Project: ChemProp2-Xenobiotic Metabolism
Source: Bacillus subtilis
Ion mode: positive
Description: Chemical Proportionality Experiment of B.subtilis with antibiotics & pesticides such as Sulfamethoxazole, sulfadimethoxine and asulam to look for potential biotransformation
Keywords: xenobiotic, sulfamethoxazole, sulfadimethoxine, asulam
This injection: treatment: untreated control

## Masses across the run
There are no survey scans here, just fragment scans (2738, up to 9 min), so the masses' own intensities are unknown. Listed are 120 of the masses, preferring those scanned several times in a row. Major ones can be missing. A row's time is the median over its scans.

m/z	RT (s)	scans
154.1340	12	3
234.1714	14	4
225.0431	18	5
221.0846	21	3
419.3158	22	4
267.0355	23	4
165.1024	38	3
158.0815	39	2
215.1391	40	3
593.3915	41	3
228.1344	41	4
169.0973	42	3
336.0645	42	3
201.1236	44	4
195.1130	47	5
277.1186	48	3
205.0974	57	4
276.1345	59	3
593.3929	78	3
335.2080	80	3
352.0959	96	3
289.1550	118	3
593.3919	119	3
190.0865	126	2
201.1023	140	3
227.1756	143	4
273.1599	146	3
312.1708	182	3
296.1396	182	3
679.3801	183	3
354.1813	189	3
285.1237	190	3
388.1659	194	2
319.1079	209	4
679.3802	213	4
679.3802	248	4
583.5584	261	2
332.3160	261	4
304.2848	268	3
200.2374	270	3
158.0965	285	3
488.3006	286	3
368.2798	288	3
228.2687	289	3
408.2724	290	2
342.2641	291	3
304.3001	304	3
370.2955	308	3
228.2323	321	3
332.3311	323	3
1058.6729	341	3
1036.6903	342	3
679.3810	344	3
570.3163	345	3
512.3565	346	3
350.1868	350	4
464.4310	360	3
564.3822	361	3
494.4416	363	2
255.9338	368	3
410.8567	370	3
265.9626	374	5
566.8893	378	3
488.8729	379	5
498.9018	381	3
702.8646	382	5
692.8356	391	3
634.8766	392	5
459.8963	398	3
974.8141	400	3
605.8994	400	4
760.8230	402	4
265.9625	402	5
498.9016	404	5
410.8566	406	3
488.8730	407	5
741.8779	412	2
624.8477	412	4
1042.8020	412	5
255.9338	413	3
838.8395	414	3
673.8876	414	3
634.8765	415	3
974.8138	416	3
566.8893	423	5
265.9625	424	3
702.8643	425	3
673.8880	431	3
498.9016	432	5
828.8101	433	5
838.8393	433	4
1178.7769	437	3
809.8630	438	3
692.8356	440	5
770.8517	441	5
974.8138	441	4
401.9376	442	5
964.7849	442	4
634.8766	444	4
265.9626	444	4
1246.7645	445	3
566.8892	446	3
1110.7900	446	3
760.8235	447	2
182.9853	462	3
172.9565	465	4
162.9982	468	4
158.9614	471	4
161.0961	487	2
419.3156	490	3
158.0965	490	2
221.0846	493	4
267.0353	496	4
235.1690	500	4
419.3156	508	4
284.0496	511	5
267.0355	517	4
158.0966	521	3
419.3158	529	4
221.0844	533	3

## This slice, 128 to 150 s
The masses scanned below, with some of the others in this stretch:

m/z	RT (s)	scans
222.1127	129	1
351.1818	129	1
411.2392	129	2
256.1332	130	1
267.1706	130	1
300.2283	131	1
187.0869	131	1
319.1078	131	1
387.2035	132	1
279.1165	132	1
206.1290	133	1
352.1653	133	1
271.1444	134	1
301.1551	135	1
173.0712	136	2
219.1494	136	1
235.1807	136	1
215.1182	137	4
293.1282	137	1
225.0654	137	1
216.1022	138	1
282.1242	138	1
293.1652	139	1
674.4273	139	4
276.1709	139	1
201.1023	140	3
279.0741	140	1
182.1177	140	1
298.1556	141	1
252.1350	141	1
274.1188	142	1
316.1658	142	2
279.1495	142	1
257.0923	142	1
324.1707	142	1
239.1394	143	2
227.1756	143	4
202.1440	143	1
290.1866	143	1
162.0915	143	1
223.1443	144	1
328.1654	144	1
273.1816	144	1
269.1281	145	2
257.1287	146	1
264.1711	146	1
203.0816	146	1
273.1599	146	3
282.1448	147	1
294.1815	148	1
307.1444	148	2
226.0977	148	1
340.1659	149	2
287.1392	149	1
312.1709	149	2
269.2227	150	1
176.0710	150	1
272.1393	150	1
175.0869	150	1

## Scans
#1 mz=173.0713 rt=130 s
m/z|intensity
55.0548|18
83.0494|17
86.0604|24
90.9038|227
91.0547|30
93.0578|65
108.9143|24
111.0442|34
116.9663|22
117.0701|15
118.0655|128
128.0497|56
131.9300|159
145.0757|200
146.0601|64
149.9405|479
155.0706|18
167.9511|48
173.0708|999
Ion formula probably C10H9N2O+. This spectrum alone may not be enough to confirm it.

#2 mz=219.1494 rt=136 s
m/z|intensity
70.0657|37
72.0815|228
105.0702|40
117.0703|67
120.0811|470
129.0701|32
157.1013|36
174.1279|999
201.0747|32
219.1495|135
Ion formula C13H19N2O+; adduct and structure open. Likely class: Carboxylic acids and derivatives.
Candidates, with the chance of each:
  3-benzyl-6,6-dimethylpiperazin-2-one, CC1(C)CNC(Cc2ccccc2)C(=O)N1 as [M+H]+ (15%)
  2-[(2-hydroxy-2-phenylethyl)amino]-3-methylbutanamide, CC(C)C(NCC(O)c1ccccc1)C(N)=O as [M+H-H2O]+ (4%)
  not listed (81%)
Assigned peaks:
  m/z 72.0815 C4H10N+
  m/z 117.0703 C9H9+
  m/z 120.0811 C8H10N+ loss of C5H9NO
  m/z 174.1279 C12H16N+ loss of CH3NO
  m/z 219.1495 C13H19N2O+ (precursor)

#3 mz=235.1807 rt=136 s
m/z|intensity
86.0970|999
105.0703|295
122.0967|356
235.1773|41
C14H23N2O+; most likely C14H22N2O as [M+H]+. No structure assigned. Likely class: Carboxylic acids and derivatives.
Assigned peaks:
  m/z 86.0970 C5H12N+
  m/z 105.0703 C8H9+
  m/z 122.0967 C8H12N+

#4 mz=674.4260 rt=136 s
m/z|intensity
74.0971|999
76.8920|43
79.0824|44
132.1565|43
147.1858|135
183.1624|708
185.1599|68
By mass alone: 74.0971 C4H12N+. Tentative formulas, best first: C38H60NO9+ 0.24. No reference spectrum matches.

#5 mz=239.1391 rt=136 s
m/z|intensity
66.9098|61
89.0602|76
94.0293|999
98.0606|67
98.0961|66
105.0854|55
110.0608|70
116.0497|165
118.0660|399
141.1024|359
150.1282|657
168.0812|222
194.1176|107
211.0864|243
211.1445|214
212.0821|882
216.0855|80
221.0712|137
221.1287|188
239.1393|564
Ion formula probably C12H19N2O3+.
Assigned peaks:
  m/z 94.0293 C5H4NO+
  m/z 98.0606 C5H8NO+
  m/z 98.0961 C6H12N+
  m/z 110.0608 C6H8NO+
  m/z 116.0497 C8H6N+
  m/z 118.0660 C8H8N+
  m/z 141.1024 C7H13N2O+ loss of C5H6O2
  m/z 150.1282 C10H16N+ loss of C2H3NO3
  m/z 168.0812 C12H10N+
  m/z 194.1176 C11H16NO2+ loss of CH3NO
  m/z 211.1445 C11H19N2O2+ loss of CO
  m/z 221.1287 C12H17N2O2+ loss of H2O
  m/z 239.1393 C12H19N2O3+ (precursor)

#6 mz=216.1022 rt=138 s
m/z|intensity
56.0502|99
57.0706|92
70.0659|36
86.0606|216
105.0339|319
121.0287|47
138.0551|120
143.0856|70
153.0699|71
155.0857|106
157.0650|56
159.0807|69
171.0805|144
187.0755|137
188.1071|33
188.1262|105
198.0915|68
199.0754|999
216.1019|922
C13H14NO2+; most likely C13H13NO2 as [M+H]+. No structure assigned.
Assigned peaks:
  m/z 56.0502 C3H6N+
  m/z 57.0706 C4H9+
  m/z 86.0606 C4H8NO+
  m/z 105.0339 C7H5O+
  m/z 121.0287 C7H5O2+ loss of C6H9N
  m/z 138.0551 C7H8NO2+ loss of C6H6
  m/z 143.0856 C11H11+ loss of C2H3NO2
  m/z 153.0699 C12H9+ loss of CH5NO2
  m/z 155.0857 C12H11+ loss of CH3NO2
  m/z 157.0650 C11H9O+ loss of C2H5NO
  m/z 159.0807 C11H11O+ loss of C2H3NO
  m/z 171.0805 C12H11O+ loss of CH3NO
  m/z 187.0755 C12H11O2+ loss of CH3N
  m/z 198.0915 C13H12NO+ loss of H2O
  m/z 199.0754 C13H11O2+ loss of NH3
  m/z 216.1019 C13H14NO2+ (precursor)

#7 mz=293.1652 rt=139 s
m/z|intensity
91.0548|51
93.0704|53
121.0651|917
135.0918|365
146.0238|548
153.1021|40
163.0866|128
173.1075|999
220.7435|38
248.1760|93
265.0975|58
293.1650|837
Ion formula probably C19H21N2O+.
Assigned peaks:
  m/z 91.0548 C7H7+
  m/z 93.0704 C7H9+
  m/z 121.0651 C8H9O+
  m/z 135.0918 C8H11N2+
  m/z 163.0866 C9H11N2O+
  m/z 173.1075 C11H13N2+
  m/z 293.1650 C19H21N2O+ (precursor)

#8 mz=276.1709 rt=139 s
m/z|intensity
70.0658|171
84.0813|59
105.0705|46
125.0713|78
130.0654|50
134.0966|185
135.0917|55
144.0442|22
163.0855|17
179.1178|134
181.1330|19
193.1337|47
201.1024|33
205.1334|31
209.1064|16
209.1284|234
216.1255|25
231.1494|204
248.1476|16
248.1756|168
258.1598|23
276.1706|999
Ion formula C15H22N3O2+; adduct and structure open. Likely class: Carboxylic acids and derivatives.
Assigned peaks:
  m/z 70.0658 C4H8N+
  m/z 84.0813 C5H10N+
  m/z 105.0705 C8H9+
  m/z 125.0713 C6H9N2O+
  m/z 130.0654 C9H8N+
  m/z 134.0966 C9H12N+
  m/z 135.0917 C8H11N2+
  m/z 144.0442 C9H6NO+
  m/z 179.1178 C10H15N2O+ loss of C5H7NO
  m/z 181.1330 C10H17N2O+ loss of C5H5NO
  m/z 193.1337 C11H17N2O+ loss of C4H5NO
  m/z 201.1024 C12H13N2O+ loss of C3H9NO
  m/z 205.1334 C12H17N2O+ loss of C3H5NO
  m/z 209.1284 C11H17N2O2+ loss of C4H5N
  m/z 216.1255 C13H16N2O+•
  m/z 231.1494 C14H19N2O+ loss of CH3NO
  m/z 248.1756 C14H22N3O+ loss of CO
  m/z 258.1598 C15H20N3O+ loss of H2O
  m/z 276.1706 C15H22N3O2+ (precursor)

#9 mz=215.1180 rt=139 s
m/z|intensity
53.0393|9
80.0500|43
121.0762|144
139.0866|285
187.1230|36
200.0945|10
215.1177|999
Ion formula C13H15N2O+; adduct and structure open. May be an in-source fragment.
Assigned peaks:
  m/z 80.0500 C5H6N+
  m/z 121.0762 C7H9N2+ loss of C6H6O
  m/z 139.0866 C7H11N2O+ loss of C6H4
  m/z 187.1230 C12H15N2+ loss of CO
  m/z 215.1177 C13H15N2O+ (precursor)

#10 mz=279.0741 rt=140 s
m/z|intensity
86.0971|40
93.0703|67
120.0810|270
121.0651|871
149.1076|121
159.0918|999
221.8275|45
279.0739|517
Ion formula C14H12N2NaO3+; adduct and structure open. Another ion of the same compound would help confirm this.
Assigned peaks:
  m/z 93.0703 C7H9+
  m/z 120.0810 C8H10N+
  m/z 121.0651 C8H9O+
  m/z 159.0918 C10H11N2+
  m/z 279.0739 C14H12N2NaO3+ (precursor)

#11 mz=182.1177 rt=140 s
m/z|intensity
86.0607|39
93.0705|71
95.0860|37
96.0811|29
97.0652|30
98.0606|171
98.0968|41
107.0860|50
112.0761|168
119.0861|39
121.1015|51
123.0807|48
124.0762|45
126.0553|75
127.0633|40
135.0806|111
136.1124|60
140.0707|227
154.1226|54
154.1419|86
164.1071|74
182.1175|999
Ion formula C10H16NO2+; adduct and structure open.
Assigned peaks:
  m/z 86.0607 C4H8NO+ loss of C6H8O
  m/z 93.0705 C7H9+ loss of C3H7NO2
  m/z 95.0860 C7H11+ loss of C3H5NO2
  m/z 96.0811 C6H10N+ loss of C4H6O2
  m/z 97.0652 C6H9O+ loss of C4H7NO
  m/z 98.0606 C5H8NO+ loss of C5H8O
  m/z 98.0968 C6H12N+ loss of C4H4O2
  m/z 107.0860 C8H11+ loss of C2H5NO2
  m/z 112.0761 C6H10NO+ loss of C4H6O
  m/z 119.0861 C9H11+ loss of CH5NO2
  m/z 121.1015 C9H13+ loss of CH3NO2
  m/z 123.0807 C8H11O+ loss of C2H5NO
  m/z 124.0762 C7H10NO+ loss of C3H6O
  m/z 126.0553 C6H8NO2+ loss of C4H8
  m/z 135.0806 C9H11O+ loss of CH5NO
  m/z 136.1124 C9H14N+ loss of CH2O2
  m/z 140.0707 C7H10NO2+ loss of C3H6
  m/z 154.1226 C9H16NO+ loss of CO
  m/z 164.1071 C10H14NO+ loss of H2O
  m/z 182.1175 C10H16NO2+ (precursor)

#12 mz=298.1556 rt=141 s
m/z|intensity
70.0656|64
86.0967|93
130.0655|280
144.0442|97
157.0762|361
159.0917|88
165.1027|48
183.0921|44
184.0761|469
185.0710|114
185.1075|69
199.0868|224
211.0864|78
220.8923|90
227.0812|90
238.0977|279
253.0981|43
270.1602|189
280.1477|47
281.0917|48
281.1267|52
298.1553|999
The ion is best explained as C17H20N3O2+.
Assigned peaks:
  m/z 70.0656 C4H8N+
  m/z 86.0967 C5H12N+
  m/z 130.0655 C9H8N+
  m/z 144.0442 C9H6NO+
  m/z 157.0762 C10H9N2+
  m/z 159.0917 C10H11N2+
  m/z 165.1027 C9H13N2O+
  m/z 183.0921 C12H11N2+
  m/z 184.0761 C12H10NO+
  m/z 185.0710 C11H9N2O+
  m/z 185.1075 C12H13N2+
  m/z 199.0868 C12H11N2O+ loss of C5H9NO
  m/z 211.0864 C13H11N2O+ loss of C4H9NO
  m/z 227.0812 C13H11N2O2+ loss of C4H9N
  m/z 238.0977 C14H12N3O+ loss of C3H8O
  m/z 253.0981 C15H13N2O2+ loss of C2H7N
  m/z 270.1602 C16H20N3O+ loss of CO
  m/z 298.1553 C17H20N3O2+ (precursor)

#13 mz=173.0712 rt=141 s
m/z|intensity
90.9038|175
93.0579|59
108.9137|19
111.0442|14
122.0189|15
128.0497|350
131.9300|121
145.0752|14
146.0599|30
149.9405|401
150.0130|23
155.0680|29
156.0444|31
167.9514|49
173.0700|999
Ion formula probably C10H9N2O+. Another ion of the same compound would help confirm this.

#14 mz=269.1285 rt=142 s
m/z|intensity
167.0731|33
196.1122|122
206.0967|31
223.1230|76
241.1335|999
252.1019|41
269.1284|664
C16H17N2O2+; most likely C16H16N2O2 as [M+H]+. No structure assigned.
Candidates for C16H16N2O2 [M+H]+, with the chance of each:
  1-butyl-9H-pyrido[3,4-b]indole-3-carboxylic acid, CCCCc1nc(C(=O)O)cc2c1[nH]c1ccccc12 (35%)
  CC(C)Cc1nc(C(=O)O)cc2c1[nH]c1ccccc12 (in silico) (12%)
  not listed (53%)
Assigned peaks:
  m/z 196.1122 C14H14N+ loss of C2H3NO2
  m/z 223.1230 C15H15N2+ loss of CH2O2
  m/z 241.1335 C15H17N2O+ loss of CO
  m/z 252.1019 C16H14NO2+ loss of NH3
  m/z 269.1284 C16H17N2O2+ (precursor)

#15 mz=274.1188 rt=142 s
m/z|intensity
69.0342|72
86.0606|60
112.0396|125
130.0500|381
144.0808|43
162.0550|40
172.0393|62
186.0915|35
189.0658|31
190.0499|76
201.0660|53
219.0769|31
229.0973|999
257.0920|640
Ion formula C14H16N3O3+; adduct and structure open.
Assigned peaks:
  m/z 69.0342 C4H5O+
  m/z 86.0606 C4H8NO+
  m/z 112.0396 C5H6NO2+
  m/z 130.0500 C5H8NO3+
  m/z 144.0808 C10H10N+
  m/z 172.0393 C10H6NO2+
  m/z 190.0499 C10H8NO3+ loss of C4H8N2
  m/z 201.0660 C11H9N2O2+ loss of C3H7NO
  m/z 229.0973 C13H13N2O2+ loss of CH3NO
  m/z 257.0920 C14H13N2O3+ loss of NH3

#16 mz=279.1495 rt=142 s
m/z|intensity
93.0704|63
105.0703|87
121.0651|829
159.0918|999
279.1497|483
C18H19N2O+; most likely C18H18N2O as [M+H]+. No structure assigned. Likely class: Quinolines and derivatives.
Candidates for C18H18N2O [M+H]+, with the chance of each:
  4-[2-(quinolin-2-ylmethylamino)ethyl]phenol, Oc1ccc(CCNCc2ccc3ccccc3n2)cc1 (15%)
  4-[2-[(2-methylquinolin-4-yl)amino]ethyl]phenol, Cc1cc(NCCc2ccc(O)cc2)c2ccccc2n1 (15%)
  not listed (70%)
Assigned peaks:
  m/z 93.0704 C7H9+
  m/z 105.0703 C8H9+
  m/z 121.0651 C8H9O+
  m/z 159.0918 C10H11N2+
  m/z 279.1497 C18H19N2O+ (precursor)

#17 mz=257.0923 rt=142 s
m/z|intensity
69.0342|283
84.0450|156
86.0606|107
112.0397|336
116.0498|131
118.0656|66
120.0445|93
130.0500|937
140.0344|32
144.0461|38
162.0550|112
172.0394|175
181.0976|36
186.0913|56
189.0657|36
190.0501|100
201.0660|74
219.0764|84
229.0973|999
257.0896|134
Ion formula C14H13N2O3+; adduct and structure open.
Assigned peaks:
  m/z 69.0342 C4H5O+
  m/z 84.0450 C4H6NO+
  m/z 86.0606 C4H8NO+
  m/z 112.0397 C5H6NO2+
  m/z 116.0498 C8H6N+
  m/z 118.0656 C8H8N+
  m/z 120.0445 C7H6NO+
  m/z 130.0500 C5H8NO3+
  m/z 162.0550 C9H8NO2+ loss of C5H5NO
  m/z 172.0394 C10H6NO2+ loss of C4H7NO
  m/z 186.0913 C12H12NO+ loss of C2HNO2
  m/z 190.0501 C10H8NO3+ loss of C4H5N
  m/z 201.0660 C11H9N2O2+ loss of C3H4O
  m/z 219.0764 C11H11N2O3+ loss of C3H2
  m/z 229.0973 C13H13N2O2+ loss of CO

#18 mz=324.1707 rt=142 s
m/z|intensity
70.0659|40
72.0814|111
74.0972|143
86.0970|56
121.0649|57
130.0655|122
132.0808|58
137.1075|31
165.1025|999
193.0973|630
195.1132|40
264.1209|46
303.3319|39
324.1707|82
Ion formula probably C19H22N3O2+.
Assigned peaks:
  m/z 70.0659 C4H8N+
  m/z 72.0814 C4H10N+
  m/z 74.0972 C4H12N+
  m/z 86.0970 C5H12N+
  m/z 121.0649 C8H9O+
  m/z 130.0655 C9H8N+
  m/z 132.0808 C9H10N+
  m/z 165.1025 C9H13N2O+
  m/z 193.0973 C10H13N2O2+
  m/z 195.1132 C10H15N2O2+
  m/z 324.1707 C19H22N3O2+ (precursor)

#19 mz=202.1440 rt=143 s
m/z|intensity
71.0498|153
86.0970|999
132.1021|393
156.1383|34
C10H20NO3+; most likely C10H19NO3 as [M+H]+. No structure assigned. Likely class: Carboxylic acids and derivatives.
Assigned peaks:
  m/z 71.0498 C4H7O+
  m/z 86.0970 C5H12N+
  m/z 132.1021 C6H14NO2+ loss of C4H6O

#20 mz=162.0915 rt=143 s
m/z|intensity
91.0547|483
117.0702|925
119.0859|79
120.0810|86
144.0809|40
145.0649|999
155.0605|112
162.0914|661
Ion formula C10H12NO+; adduct and structure open.
Assigned peaks:
  m/z 91.0547 C7H7+ loss of C3H5NO
  m/z 117.0702 C9H9+ loss of CH3NO
  m/z 119.0859 C9H11+ loss of HNCO
  m/z 120.0810 C8H10N+ loss of C2H2O
  m/z 145.0649 C10H9O+ loss of NH3
  m/z 162.0914 C10H12NO+ (precursor)

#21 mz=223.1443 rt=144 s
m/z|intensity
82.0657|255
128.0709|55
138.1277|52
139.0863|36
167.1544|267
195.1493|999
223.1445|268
Ion formula C12H19N2O2+; adduct and structure open. Likely class: Carboxylic acids and derivatives.
Assigned peaks:
  m/z 82.0657 C5H8N+
  m/z 128.0709 C6H10NO2+ loss of C6H9N
  m/z 138.1277 C9H16N+ loss of C3H3NO2
  m/z 167.1544 C10H19N2+ loss of C2O2
  m/z 195.1493 C11H19N2O+ loss of CO
  m/z 223.1445 C12H19N2O2+ (precursor)

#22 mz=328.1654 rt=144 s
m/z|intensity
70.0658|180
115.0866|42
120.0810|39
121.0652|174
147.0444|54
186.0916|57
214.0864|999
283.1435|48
C18H22N3O3+; most likely C18H21N3O3 as [M+H]+. No structure assigned. This scan alone may not settle the call.
Assigned peaks:
  m/z 70.0658 C4H8N+
  m/z 115.0866 C5H11N2O+
  m/z 121.0652 C8H9O+
  m/z 147.0444 C9H7O2+
  m/z 186.0916 C12H12NO+
  m/z 214.0864 C13H12NO2+

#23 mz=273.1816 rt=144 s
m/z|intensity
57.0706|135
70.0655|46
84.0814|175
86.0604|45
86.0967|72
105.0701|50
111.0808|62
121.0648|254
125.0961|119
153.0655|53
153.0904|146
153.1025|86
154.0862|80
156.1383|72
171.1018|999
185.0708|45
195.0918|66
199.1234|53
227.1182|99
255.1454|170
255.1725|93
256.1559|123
Ion formula probably C13H25N2O4+.
Assigned peaks:
  m/z 57.0706 C4H9+
  m/z 70.0655 C4H8N+
  m/z 84.0814 C5H10N+
  m/z 86.0604 C4H8NO+
  m/z 86.0967 C5H12N+
  m/z 105.0701 C8H9+
  m/z 111.0808 C7H11O+
  m/z 121.0648 C8H9O+
  m/z 125.0961 C8H13O+
  m/z 153.0904 C9H13O2+
  m/z 153.1025 C8H13N2O+
  m/z 154.0862 C8H12NO2+
  m/z 156.1383 C9H18NO+
  m/z 171.1018 C9H15O3+

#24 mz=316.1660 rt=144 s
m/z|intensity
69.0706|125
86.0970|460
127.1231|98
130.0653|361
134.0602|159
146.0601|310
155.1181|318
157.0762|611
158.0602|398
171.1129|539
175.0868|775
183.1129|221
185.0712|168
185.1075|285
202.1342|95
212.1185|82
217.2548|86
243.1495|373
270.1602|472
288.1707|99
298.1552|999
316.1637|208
[M+H]+ of C17H21N3O3; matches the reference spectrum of CC(C)CC1NC(=O)C2CC3(O)c4ccccc4NC3N2C1=O. Regioisomers cannot be ruled out by MS2.
Assigned peaks:
  m/z 86.0970 C5H12N+
  m/z 127.1231 C7H15N2+
  m/z 130.0653 C9H8N+
  m/z 134.0602 C8H8NO+
  m/z 146.0601 C9H8NO+
  m/z 155.1181 C8H15N2O+
  m/z 157.0762 C10H9N2+
  m/z 158.0602 C10H8NO+
  m/z 171.1129 C8H15N2O2+
  m/z 175.0868 C10H11N2O+
  m/z 183.1129 C9H15N2O2+
  m/z 185.0712 C11H9N2O+
  m/z 243.1495 C15H19N2O+ loss of C2H3NO2
  m/z 270.1602 C16H20N3O+ loss of CH2O2
  m/z 288.1707 C16H22N3O2+ loss of CO
  m/z 298.1552 C17H20N3O2+ loss of H2O
  m/z 316.1637 C17H22N3O3+ (precursor)

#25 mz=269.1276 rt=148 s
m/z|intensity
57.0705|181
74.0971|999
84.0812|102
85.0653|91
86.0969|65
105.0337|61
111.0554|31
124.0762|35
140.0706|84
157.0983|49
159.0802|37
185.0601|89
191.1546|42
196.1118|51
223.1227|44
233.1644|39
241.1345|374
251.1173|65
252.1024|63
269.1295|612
Ion formula probably C16H17N2O2+.

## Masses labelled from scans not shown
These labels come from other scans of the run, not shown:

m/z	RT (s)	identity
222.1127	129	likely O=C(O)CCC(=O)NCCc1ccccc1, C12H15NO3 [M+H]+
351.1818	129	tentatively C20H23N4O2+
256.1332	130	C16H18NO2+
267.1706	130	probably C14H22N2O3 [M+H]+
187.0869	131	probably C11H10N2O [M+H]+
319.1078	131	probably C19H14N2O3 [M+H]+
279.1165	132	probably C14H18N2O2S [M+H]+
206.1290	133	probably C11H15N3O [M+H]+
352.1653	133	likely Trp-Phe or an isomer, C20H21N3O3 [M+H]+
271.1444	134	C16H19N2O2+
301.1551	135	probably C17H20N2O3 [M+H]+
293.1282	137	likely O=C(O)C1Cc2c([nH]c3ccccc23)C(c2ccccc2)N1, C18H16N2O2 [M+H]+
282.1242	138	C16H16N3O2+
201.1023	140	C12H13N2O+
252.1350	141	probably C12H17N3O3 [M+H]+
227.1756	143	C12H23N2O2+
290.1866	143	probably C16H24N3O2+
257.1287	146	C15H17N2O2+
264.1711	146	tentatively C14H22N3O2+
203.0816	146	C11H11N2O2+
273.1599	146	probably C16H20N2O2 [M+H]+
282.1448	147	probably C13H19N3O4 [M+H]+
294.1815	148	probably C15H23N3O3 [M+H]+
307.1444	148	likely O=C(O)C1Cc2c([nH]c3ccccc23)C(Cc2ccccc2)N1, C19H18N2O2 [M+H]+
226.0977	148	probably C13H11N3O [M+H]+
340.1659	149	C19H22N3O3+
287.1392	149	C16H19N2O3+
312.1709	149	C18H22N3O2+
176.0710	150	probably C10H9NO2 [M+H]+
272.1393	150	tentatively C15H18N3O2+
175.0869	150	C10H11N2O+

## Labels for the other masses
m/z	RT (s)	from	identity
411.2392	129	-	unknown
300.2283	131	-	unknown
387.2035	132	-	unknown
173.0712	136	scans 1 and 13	tentatively C10H9N2O+
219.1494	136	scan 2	C13H19N2O+
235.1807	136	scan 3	probably C14H22N2O [M+H]+
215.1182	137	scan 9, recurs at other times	C13H15N2O+ (perhaps background, or a peak's tail)
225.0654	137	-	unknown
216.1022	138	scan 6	probably C13H13NO2 [M+H]+
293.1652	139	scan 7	tentatively C19H21N2O+
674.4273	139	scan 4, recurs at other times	unknown (perhaps background, or a peak's tail)
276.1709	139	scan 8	C15H22N3O2+
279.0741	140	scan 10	probably C14H12N2NaO3+
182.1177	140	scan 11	C10H16NO2+
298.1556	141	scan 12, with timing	probably [M+H-H2O]+ of the molecule that gives 316.1658 (putatively CC(C)CC1NC(=O)C2CC3(O)c4ccccc4NC3N2C1=O or an isomer)
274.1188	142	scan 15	C14H16N3O3+
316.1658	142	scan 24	putatively CC(C)CC1NC(=O)C2CC3(O)c4ccccc4NC3N2C1=O or an isomer, C17H21N3O3 [M+H]+
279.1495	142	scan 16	probably C18H18N2O [M+H]+
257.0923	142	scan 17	C14H13N2O3+
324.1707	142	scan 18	tentatively C19H22N3O2+
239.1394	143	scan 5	tentatively C12H19N2O3+
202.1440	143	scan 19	probably C10H19NO3 [M+H]+
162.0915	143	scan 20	C10H12NO+
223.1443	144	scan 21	C12H19N2O2+
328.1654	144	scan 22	probably C18H21N3O3 [M+H]+
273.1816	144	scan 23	tentatively C13H25N2O4+
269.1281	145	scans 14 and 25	probably C16H16N2O2 [M+H]+
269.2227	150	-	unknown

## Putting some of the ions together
- At 142 s, 2 masses probably come from one molecule, putatively CC(C)CC1NC(=O)C2CC3(O)c4ccccc4NC3N2C1=O or an isomer (C17H21N3O3): 316.1658 [M+H]+ and 298.1556 [M+H-H2O]+.